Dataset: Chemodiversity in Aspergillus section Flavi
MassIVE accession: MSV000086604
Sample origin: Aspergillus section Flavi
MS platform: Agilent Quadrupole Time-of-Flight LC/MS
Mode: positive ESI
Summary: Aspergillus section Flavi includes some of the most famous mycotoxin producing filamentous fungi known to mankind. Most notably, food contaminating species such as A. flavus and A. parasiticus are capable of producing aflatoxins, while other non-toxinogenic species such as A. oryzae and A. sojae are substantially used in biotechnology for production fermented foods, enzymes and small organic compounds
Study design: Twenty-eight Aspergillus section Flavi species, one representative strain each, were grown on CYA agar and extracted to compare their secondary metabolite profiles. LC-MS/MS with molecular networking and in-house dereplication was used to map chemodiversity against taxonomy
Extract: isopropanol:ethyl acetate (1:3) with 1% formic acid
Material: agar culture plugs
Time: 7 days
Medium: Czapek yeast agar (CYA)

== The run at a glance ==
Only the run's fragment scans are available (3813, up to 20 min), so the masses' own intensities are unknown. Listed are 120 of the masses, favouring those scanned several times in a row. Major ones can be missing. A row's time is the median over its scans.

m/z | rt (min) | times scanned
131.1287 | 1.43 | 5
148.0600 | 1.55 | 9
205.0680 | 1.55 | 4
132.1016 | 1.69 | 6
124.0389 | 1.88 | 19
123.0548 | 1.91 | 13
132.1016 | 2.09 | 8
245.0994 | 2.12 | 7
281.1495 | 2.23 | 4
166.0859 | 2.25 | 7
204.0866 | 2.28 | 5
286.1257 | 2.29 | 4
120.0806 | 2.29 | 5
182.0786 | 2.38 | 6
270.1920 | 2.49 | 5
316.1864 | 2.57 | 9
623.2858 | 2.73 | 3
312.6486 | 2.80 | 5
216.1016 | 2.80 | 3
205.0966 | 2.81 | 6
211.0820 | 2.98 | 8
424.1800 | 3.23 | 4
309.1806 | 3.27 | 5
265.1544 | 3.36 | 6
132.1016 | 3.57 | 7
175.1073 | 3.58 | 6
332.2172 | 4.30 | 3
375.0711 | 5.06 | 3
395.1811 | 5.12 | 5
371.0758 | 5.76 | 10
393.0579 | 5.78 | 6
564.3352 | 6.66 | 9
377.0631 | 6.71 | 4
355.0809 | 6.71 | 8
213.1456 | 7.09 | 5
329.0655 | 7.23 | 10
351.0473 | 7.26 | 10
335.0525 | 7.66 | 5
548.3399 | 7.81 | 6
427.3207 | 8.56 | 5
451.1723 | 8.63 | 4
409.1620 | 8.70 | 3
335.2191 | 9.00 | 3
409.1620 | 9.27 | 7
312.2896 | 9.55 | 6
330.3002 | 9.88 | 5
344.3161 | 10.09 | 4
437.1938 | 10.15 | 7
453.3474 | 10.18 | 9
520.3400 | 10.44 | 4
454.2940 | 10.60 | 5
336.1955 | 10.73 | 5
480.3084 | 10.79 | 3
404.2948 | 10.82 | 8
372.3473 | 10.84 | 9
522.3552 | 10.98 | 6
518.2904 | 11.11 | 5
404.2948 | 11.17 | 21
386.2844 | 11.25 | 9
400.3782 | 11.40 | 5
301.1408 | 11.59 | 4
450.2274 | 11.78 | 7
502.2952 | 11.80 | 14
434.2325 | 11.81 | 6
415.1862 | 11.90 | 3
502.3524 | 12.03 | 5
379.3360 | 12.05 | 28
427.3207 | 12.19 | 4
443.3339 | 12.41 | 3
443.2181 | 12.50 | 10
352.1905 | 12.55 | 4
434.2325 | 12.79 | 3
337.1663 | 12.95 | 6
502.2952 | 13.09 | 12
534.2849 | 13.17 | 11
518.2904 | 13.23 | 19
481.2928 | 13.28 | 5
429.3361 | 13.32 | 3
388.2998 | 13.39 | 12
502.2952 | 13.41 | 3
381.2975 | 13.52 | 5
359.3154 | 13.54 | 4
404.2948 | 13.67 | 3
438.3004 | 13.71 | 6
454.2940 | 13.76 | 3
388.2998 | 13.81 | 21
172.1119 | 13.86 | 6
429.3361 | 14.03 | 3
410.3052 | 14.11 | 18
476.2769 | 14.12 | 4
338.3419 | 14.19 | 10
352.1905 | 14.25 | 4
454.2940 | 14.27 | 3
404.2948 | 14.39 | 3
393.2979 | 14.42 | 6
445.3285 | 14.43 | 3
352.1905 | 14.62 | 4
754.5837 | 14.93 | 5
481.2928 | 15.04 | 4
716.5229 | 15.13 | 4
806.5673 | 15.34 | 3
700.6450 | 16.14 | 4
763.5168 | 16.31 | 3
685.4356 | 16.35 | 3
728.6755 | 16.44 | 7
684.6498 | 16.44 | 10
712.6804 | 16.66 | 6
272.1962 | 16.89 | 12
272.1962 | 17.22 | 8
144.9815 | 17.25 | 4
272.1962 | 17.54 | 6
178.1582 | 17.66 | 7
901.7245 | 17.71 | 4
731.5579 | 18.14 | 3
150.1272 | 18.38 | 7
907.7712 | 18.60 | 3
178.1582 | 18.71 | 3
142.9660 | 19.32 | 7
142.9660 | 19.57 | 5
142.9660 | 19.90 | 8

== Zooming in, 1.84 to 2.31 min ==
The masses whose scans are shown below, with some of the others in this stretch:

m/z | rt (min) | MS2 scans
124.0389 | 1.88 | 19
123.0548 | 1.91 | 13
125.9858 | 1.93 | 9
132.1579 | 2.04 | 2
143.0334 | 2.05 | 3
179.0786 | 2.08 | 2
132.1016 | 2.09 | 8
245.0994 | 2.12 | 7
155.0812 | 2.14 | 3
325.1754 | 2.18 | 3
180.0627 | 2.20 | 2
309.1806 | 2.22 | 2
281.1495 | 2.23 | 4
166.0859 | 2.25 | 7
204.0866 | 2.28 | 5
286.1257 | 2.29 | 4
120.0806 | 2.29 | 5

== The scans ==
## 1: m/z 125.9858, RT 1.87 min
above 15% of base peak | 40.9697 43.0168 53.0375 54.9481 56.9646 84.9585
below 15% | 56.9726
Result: Reads as inorganic or metal-containing ion.

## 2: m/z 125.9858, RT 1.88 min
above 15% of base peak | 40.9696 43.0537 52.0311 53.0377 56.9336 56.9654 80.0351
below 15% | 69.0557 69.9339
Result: Reads as inorganic or metal-containing ion. A better scan would help confirm this.

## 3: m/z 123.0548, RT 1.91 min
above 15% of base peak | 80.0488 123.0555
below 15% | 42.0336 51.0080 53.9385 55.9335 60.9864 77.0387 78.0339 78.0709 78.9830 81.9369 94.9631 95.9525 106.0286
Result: [M+H]+ of C6H6N2O; a weak lead is Nicotinamide, NC(=O)c1cccnc1 or something close to it.

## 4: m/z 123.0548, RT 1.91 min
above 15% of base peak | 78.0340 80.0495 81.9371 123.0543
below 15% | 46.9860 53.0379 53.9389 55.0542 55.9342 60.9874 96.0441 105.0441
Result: Likely Nicotinamide, NC(=O)c1cccnc1 (C6H6N2O, [M+H]+).
Chance of each structure for C6H6N2O [M+H]+:
  0.70 Nicotinamide, NC(=O)c1cccnc1
  0.08 4H-pyridine-4-carboxamide, NC(=O)C1C=C=NC=C1
  0.03 2,4-diazabicyclo[4.2.0]octa-1(6),4-dien-3-one, O=c1ncc2c([nH]1)CC2
  0.19 other
Fragment ions:
  53.0379: C4H5+ (C2H2N2O lost)
  55.0542: C4H7+ (C2N2O lost)
  78.0340: C5H4N+ (CH3NO lost)
  80.0495: C5H6N+ (HNCO lost)
  96.0441: C5H6NO+ (HCN lost)
  105.0441: C6H5N2+ (H2O lost)
  123.0543: C6H7N2O+ (precursor)

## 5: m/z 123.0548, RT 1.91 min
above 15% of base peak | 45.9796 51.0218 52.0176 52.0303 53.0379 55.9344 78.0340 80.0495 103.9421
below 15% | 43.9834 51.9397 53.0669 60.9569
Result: Likely Nicotinamide, NC(=O)c1cccnc1 (C6H6N2O, [M+H]+). Class: Pyridines and derivatives.
Chance of each structure for C6H6N2O [M+H]+:
  0.89 Nicotinamide, NC(=O)c1cccnc1
  0.11 other
Fragment ions:
  51.0218: C4H3+ (C2H4N2O lost)
  52.0176: C3H2N+ (C3H5NO lost)
  53.0379: C4H5+ (C2H2N2O lost)
  78.0340: C5H4N+ (CH3NO lost)
  80.0495: C5H6N+ (HNCO lost)

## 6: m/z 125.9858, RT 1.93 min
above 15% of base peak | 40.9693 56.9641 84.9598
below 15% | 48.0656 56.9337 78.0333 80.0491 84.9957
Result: Reads as inorganic or metal-containing ion.

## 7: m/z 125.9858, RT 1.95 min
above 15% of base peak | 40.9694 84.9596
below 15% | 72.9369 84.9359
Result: Reads as inorganic or metal-containing ion.

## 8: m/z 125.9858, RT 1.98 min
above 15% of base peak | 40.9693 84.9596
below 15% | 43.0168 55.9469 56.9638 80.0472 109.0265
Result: Reads as inorganic or metal-containing ion.

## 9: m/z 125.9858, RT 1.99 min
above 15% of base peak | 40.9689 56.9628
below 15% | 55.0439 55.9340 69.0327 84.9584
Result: Reads as inorganic or metal-containing ion.

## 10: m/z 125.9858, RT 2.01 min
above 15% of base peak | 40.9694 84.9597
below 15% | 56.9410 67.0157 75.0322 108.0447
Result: Reads as inorganic or metal-containing ion.

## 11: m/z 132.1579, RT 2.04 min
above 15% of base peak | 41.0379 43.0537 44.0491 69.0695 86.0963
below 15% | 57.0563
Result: Not annotated.

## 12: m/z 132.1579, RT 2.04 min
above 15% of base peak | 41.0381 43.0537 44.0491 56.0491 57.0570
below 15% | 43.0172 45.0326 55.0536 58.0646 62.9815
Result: Unassigned.

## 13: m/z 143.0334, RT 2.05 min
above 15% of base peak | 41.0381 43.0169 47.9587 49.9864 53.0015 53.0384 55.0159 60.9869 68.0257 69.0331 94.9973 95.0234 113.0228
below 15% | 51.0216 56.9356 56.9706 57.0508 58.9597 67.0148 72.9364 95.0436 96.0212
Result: C6H7O4+; most likely C6H6O4 as [M+H]+. No structure assigned.
Fragment ions:
  41.0381: C3H5+
  43.0169: C2H3O+
  51.0216: C4H3+ (C2H4O4 lost)
  53.0015: C3HO+ (C3H6O3 lost)
  53.0384: C4H5+ (C2H2O4 lost)
  69.0331: C4H5O+ (C2H2O3 lost)
  113.0228: C5H5O3+ (CH2O lost)

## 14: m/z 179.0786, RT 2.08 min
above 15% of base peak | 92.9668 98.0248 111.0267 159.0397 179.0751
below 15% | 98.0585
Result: Composition C7H12N2NaO2+; not identified further. This ion alone may not settle the call. Some main peaks are unassigned, so the spectrum may be mixed.

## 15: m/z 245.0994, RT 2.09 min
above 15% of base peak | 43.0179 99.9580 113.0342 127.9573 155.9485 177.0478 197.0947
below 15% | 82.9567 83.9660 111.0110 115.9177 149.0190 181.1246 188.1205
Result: Losses from the precursor: CH4S to 197.0947. Small ions: 43.0179 C2H3O+.

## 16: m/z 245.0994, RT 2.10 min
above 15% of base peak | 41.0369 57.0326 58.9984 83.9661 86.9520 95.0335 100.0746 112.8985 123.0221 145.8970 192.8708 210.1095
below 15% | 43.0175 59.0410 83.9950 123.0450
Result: Ion formula probably C10H14N4NaO2+. Some main peaks are unassigned, so the spectrum may be mixed.

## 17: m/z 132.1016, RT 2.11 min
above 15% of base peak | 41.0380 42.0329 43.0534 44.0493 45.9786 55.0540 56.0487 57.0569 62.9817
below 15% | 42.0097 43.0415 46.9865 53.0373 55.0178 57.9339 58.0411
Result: [M+H]+ of C6H13NO2; a weak lead is Leucine, CC(C)CC(N)C(=O)O or something close to it. Class: Carboxylic acids and derivatives.
Fragment ions:
  41.0380: C3H5+ (C3H9NO2 lost)
  42.0329: C2H4N+ (C4H10O2 lost)
  43.0534: C3H7+ (C3H7NO2 lost)
  44.0493: C2H6N+ (C4H8O2 lost)
  53.0373: C4H5+
  55.0178: C3H3O+
  55.0540: C4H7+ (C2H7NO2 lost)
  56.0487: C3H6N+ (C3H8O2 lost)

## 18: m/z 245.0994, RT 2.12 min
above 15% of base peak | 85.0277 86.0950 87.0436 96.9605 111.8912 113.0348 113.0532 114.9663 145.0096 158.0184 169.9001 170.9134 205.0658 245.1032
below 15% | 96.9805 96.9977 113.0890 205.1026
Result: Small ions: 87.0436 C4H7O2+, 86.0950 C5H12N+. Often a marker: 86.0950 (leucine or isoleucine immonium); isomers are possible.

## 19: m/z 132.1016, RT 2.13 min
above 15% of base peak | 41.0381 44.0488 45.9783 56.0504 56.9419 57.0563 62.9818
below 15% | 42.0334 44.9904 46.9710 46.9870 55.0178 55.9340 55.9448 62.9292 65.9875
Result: [M+H]+ of C6H13NO2; a weak lead is Leucine, CC(C)CC(N)C(=O)O or something close to it. Class: Carboxylic acids and derivatives.
Fragment ions:
  41.0381: C3H5+ (C3H9NO2 lost)
  42.0334: C2H4N+ (C4H10O2 lost)
  44.0488: C2H6N+ (C4H8O2 lost)
  55.0178: C3H3O+
  56.0504: C3H6N+ (C3H8O2 lost)

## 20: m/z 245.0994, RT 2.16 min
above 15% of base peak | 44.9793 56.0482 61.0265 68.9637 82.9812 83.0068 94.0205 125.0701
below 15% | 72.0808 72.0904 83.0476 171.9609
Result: Losses from the precursor: C6H10O5 to 83.0476. Small ions: 72.0808 C4H10N+, 56.0482 C3H6N+.

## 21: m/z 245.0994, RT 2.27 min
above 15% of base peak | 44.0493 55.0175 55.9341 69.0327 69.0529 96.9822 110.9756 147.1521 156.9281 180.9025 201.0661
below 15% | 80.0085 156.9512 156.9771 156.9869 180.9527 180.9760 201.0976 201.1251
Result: Small ions: 55.0175 C3H3O+, 44.0493 C2H6N+.

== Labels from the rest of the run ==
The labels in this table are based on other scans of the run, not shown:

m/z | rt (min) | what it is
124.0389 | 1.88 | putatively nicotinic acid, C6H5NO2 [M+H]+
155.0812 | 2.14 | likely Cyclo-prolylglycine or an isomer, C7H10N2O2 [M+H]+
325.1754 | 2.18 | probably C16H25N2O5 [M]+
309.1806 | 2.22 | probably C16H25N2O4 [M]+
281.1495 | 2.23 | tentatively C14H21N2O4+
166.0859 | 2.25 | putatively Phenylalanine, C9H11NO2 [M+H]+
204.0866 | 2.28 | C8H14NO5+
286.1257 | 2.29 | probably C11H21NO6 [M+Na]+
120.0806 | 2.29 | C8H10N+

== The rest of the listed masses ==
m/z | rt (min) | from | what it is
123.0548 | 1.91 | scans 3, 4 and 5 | likely Nicotinamide, C6H6N2O [M+H]+
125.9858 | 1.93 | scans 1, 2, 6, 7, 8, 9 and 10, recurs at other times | probably an inorganic or metal-containing ion (perhaps background, or a peak's tail)
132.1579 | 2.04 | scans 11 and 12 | unlabelled
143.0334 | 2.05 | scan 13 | probably C6H6O4 [M+H]+
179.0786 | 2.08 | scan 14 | probably C7H12N2NaO2+ (the spectrum may be mixed)
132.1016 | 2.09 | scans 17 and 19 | tentatively Leucine or an isomer, C6H13NO2 [M+H]+
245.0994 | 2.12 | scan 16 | tentatively C10H14N4NaO2+ (the spectrum may be mixed)
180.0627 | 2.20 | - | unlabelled